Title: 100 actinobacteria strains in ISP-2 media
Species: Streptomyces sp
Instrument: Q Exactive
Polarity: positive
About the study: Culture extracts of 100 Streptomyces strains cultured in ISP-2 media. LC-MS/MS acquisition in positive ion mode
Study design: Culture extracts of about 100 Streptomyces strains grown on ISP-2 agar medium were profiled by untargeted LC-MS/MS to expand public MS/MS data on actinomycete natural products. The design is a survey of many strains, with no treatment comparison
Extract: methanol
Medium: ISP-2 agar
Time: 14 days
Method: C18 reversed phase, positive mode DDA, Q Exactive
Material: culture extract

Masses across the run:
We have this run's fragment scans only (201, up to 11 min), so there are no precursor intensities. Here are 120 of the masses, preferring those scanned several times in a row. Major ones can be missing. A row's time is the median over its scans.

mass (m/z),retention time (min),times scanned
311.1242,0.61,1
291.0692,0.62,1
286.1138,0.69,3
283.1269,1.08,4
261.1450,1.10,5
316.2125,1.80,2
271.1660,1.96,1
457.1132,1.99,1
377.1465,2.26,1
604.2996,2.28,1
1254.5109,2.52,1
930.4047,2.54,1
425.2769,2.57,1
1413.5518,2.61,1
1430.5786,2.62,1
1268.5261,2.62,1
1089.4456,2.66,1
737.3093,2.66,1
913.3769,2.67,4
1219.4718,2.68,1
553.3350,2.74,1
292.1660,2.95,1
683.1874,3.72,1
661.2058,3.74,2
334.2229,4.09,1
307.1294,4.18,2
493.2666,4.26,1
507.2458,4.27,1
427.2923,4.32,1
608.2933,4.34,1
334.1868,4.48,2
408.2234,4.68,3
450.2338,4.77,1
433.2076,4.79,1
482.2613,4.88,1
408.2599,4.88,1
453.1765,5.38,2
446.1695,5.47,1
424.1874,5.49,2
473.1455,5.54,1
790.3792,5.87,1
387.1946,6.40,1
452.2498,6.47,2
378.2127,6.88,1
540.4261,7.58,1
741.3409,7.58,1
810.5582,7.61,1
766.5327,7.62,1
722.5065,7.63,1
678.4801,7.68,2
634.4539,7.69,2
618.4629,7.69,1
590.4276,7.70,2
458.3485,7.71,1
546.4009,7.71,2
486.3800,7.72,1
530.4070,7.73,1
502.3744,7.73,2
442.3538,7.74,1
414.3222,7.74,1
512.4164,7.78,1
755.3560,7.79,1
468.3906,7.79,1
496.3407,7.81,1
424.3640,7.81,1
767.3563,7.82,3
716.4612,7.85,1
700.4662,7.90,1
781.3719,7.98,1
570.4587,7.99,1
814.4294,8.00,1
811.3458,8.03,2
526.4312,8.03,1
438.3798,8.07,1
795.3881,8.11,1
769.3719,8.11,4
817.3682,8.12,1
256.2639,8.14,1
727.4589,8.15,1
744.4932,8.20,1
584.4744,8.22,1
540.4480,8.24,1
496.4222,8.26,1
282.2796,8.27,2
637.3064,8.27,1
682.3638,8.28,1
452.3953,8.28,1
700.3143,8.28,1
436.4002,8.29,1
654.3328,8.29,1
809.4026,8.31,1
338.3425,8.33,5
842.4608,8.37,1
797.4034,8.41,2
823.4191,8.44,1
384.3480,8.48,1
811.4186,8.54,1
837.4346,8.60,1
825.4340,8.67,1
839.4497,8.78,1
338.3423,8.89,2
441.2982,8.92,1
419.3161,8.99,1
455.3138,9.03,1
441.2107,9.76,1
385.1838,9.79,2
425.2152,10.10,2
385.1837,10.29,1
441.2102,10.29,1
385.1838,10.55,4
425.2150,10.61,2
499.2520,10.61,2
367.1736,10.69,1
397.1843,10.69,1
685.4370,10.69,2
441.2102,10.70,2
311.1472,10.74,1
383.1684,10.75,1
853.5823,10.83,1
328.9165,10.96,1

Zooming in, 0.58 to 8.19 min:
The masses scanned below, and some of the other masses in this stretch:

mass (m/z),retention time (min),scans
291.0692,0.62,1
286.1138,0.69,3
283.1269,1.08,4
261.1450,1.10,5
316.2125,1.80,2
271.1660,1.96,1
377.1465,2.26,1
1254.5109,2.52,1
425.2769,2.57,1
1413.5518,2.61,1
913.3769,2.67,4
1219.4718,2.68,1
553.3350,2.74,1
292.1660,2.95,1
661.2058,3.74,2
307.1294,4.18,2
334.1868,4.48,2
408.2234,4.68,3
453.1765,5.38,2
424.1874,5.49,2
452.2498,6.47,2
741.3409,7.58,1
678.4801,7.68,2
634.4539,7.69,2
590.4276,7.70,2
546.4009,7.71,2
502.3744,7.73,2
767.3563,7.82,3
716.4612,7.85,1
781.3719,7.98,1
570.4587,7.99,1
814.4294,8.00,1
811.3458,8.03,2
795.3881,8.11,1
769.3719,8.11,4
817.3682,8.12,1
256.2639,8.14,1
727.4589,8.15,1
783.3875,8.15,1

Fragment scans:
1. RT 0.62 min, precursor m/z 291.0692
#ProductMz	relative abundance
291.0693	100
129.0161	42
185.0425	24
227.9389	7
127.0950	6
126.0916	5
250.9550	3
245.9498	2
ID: C9H16NaO9+; most likely C9H16O9 as [M+Na]+. No structure assigned. (p = 0.98).
Annotated peaks:
129.0161: C3H6NaO4+ loss of C6H10O5
185.0425: C6H10NaO5+ loss of C3H6O4
291.0693: C9H16NaO9+ precursor
Structure candidates for C9H16O9 [M+Na]+, most likely first:
2-(beta-mannosyl)-glyceric acid, O=C(O)C(CO)OC1OC(CO)C(O)C(O)C1O (0.19)
beta-mannosylglycerate, O=C(OC1OC(CO)C(O)C(O)C1O)C(O)CO (0.14)
O=C(OCC(O)COC(=O)C(O)CO)C(O)CO (0.04)
other (0.63)

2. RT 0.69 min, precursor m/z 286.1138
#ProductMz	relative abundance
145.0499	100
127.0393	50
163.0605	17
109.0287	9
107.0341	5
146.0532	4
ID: Elutes with scan 1, and the two masses fit one molecule, C9H16O9, as [M+Na]+ there and [M+NH4]+ here. The ion is then C9H20NO9+.
Annotated peaks:
107.0341: C3H7O4+ loss of C6H13NO5
109.0287: C6H5O2+
127.0393: C6H7O3+
145.0499: C6H9O4+
163.0605: C6H11O5+ loss of C3H9NO4

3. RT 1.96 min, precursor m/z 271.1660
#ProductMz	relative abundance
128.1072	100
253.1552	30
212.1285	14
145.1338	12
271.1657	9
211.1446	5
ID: C13H23N2O4+ fits the precursor's mass; [M+H]+ of C13H22N2O4. Structure not assigned.
Annotated peaks:
128.1072: C7H14NO+ loss of C6H9NO3
145.1338: C7H17N2O+ loss of C6H6O3
211.1446: C11H19N2O2+ loss of C2H4O2
212.1285: C11H18NO3+ loss of C2H5NO
253.1552: C13H21N2O3+ loss of H2O
271.1657: C13H23N2O4+ precursor

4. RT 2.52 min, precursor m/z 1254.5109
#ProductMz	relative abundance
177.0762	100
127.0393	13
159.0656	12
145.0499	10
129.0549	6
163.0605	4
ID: Small ions: 129.0549 C6H9O3+, 127.0393 C6H7O3+.

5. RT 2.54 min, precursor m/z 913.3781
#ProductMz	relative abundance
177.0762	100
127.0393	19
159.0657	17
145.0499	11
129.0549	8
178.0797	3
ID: Small ions: 129.0549 C6H9O3+, 127.0393 C6H7O3+.

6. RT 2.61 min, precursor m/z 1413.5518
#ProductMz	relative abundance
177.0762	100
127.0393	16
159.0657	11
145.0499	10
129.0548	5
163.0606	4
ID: Small ions: 129.0548 C6H9O3+, 127.0393 C6H7O3+.

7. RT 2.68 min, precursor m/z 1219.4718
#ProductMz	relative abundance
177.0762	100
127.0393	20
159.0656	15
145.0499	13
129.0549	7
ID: Small ions: 129.0549 C6H9O3+, 127.0393 C6H7O3+.

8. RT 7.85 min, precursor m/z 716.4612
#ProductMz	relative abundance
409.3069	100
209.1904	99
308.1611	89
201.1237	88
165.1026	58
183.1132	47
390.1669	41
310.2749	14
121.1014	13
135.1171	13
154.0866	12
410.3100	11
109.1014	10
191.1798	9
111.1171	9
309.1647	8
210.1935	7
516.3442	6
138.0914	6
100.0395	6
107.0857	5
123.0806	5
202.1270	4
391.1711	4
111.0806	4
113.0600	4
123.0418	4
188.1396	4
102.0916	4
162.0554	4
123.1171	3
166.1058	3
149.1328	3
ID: [M+H]+ of C38H61N5O8; a weak lead is nocardichelin B, CCCCCCCCCCCC=CC(=O)N(O)CCCCCNC(=O)CCC(=O)N(O)CCCCCNC(=O)C1COC(c2ccccc2O)=N1 or something close to it. (p = 0.63). Class: Carboxylic acids and derivatives.
Annotated peaks:
100.0395: C4H6NO2+
107.0857: C8H11+
109.1014: C8H13+
111.0806: C7H11O+
111.1171: C8H15+
113.0600: C6H9O2+
121.1014: C9H13+
135.1171: C10H15+
138.0914: C8H12NO+
154.0866: C8H12NO2+
165.1026: C9H13N2O+
183.1132: C9H15N2O2+
188.1396: C8H18N3O2+
191.1798: C14H23+
201.1237: C9H17N2O3+
209.1904: C14H25O+
308.1611: C15H22N3O4+
310.2749: C19H36NO2+
390.1669: C19H24N3O6+
409.3069: C23H41N2O4+
516.3442: C29H46N3O5+

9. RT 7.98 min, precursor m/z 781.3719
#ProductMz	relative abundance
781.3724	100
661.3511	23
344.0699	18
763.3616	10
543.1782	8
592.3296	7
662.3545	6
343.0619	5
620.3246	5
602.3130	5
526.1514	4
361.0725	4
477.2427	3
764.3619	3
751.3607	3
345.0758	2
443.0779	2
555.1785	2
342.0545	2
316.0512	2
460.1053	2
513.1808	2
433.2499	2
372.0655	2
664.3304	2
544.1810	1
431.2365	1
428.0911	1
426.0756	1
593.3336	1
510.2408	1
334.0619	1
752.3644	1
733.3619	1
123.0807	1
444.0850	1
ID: Neutral losses: H2O to 763.3616, CH2O to 751.3607.

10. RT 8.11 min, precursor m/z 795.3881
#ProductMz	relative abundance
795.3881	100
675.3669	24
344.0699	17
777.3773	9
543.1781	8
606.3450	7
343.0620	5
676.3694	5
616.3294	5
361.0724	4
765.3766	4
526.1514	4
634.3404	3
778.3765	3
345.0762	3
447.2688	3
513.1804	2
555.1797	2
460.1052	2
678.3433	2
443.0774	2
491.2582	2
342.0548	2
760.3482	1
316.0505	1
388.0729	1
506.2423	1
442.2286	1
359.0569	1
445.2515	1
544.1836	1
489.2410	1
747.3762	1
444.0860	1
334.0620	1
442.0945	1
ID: Neutral losses: H2O to 777.3773, CH2O to 765.3766.

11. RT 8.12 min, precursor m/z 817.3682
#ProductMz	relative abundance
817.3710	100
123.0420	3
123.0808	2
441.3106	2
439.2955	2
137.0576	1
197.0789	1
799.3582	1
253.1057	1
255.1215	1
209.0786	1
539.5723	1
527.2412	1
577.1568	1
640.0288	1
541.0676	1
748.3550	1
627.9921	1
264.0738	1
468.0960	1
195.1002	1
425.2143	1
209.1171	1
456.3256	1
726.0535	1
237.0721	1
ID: Neutral losses: H2O to 799.3582.

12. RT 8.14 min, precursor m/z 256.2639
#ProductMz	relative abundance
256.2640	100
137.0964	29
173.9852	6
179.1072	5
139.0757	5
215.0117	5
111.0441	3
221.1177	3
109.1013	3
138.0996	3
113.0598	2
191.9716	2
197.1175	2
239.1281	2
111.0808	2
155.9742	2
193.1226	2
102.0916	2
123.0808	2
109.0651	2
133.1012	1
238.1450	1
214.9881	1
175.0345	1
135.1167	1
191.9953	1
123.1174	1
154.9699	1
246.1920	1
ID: Small ions: 102.0916 C5H12NO+. Formula candidates: C16H34NO+ 0.20.

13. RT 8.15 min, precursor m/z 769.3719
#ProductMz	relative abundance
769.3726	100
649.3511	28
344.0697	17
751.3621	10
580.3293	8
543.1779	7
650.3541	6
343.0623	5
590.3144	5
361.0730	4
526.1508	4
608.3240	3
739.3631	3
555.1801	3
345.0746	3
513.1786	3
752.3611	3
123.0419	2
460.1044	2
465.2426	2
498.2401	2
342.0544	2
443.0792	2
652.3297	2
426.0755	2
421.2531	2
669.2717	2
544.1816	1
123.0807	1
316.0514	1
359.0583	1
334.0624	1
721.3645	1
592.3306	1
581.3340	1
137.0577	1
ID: Neutral losses: H2O to 751.3621, CH2O to 739.3631.

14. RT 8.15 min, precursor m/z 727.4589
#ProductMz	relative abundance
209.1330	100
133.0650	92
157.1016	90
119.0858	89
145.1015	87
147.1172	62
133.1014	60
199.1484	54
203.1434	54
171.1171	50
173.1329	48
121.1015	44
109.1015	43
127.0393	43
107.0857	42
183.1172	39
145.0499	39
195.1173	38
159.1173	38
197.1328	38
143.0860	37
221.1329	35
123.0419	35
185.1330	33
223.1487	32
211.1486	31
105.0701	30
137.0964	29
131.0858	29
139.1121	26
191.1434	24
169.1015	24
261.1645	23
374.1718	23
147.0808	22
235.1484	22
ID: Small ions: 173.1329 C13H17+, 171.1171 C13H15+, 169.1015 C13H13+, 159.1173 C12H15+, 157.1016 C12H13+, 147.1172 C11H15+, 145.1015 C11H13+, 143.0860 C11H11+, 139.1121 C9H15O+, 137.0964 C9H13O+, 133.1014 C10H13+, 131.0858 C10H11+, 127.0393 C6H7O3+, 121.1015 C9H13+, 119.0858 C9H11+, 109.1015 C8H13+, 107.0857 C8H11+, 105.0701 C8H9+. Formula candidates: C46H63O7+ 0.17.

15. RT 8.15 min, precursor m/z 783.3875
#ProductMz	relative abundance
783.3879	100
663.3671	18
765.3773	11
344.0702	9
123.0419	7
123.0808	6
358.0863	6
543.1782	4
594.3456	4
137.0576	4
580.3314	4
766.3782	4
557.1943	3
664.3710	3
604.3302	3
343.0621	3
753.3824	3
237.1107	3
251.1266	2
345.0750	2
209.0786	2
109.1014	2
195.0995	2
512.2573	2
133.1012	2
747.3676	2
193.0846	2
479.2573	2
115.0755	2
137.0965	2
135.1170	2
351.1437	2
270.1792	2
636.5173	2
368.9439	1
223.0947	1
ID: Neutral losses: H2O to 765.3773, 2 H2O to 747.3676. Small ions: 137.0965 C9H13O+, 135.1170 C10H15+, 133.1012 C10H13+, 115.0755 C6H11O2+, 109.1014 C8H13+.

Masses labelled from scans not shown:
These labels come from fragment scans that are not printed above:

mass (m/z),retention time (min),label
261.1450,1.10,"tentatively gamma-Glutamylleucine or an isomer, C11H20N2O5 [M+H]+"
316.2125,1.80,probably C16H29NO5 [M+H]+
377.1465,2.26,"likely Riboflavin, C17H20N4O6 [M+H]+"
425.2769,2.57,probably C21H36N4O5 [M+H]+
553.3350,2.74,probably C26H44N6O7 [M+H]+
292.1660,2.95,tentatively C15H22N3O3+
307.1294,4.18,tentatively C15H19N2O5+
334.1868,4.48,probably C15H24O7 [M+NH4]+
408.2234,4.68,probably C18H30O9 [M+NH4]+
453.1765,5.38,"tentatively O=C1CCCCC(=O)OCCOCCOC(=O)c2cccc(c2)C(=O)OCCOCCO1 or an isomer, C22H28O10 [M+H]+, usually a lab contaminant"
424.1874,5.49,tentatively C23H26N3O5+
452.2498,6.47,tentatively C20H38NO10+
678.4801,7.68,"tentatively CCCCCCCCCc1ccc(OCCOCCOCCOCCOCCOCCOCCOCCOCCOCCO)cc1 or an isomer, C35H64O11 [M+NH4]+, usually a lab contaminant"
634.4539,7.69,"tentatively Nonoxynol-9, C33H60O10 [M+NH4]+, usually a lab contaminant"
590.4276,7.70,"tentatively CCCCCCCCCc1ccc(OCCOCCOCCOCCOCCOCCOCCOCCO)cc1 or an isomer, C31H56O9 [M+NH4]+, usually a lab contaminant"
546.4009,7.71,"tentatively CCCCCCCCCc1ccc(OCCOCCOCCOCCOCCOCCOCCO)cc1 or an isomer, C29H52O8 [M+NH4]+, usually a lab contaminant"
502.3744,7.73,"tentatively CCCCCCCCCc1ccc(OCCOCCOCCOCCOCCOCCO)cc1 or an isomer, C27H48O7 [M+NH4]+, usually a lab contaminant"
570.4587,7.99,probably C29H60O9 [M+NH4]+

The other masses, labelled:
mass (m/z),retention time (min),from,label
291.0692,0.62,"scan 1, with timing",probably [M+Na]+ of the molecule that gives 286.1138 (C9H16O9)
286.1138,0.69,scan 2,probably C9H16O9 [M+NH4]+
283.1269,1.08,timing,probably [M+Na]+ of the molecule that gives 261.1450 (tentatively gamma-Glutamylleucine or an isomer)
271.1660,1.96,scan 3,probably C13H22N2O4 [M+H]+
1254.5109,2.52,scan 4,no label
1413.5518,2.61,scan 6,no label
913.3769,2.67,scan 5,no label
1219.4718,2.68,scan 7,no label
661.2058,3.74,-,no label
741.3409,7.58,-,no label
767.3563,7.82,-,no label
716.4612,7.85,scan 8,"tentatively nocardichelin B or an isomer, C38H61N5O8 [M+H]+"
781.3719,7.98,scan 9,no label
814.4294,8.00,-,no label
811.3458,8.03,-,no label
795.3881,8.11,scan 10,no label
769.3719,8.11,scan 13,no label
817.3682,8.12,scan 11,no label
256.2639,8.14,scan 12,no label
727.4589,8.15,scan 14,no label
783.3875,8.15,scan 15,no label

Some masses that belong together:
- At 0.69 min, 2 masses probably come from one molecule, C9H16O9: 286.1138 [M+NH4]+ and 291.0692 [M+Na]+.
- At 1.10 min, 2 masses probably come from one molecule, tentatively gamma-Glutamylleucine or an isomer (C11H20N2O5): 261.1450 [M+H]+ and 283.1269 [M+Na]+.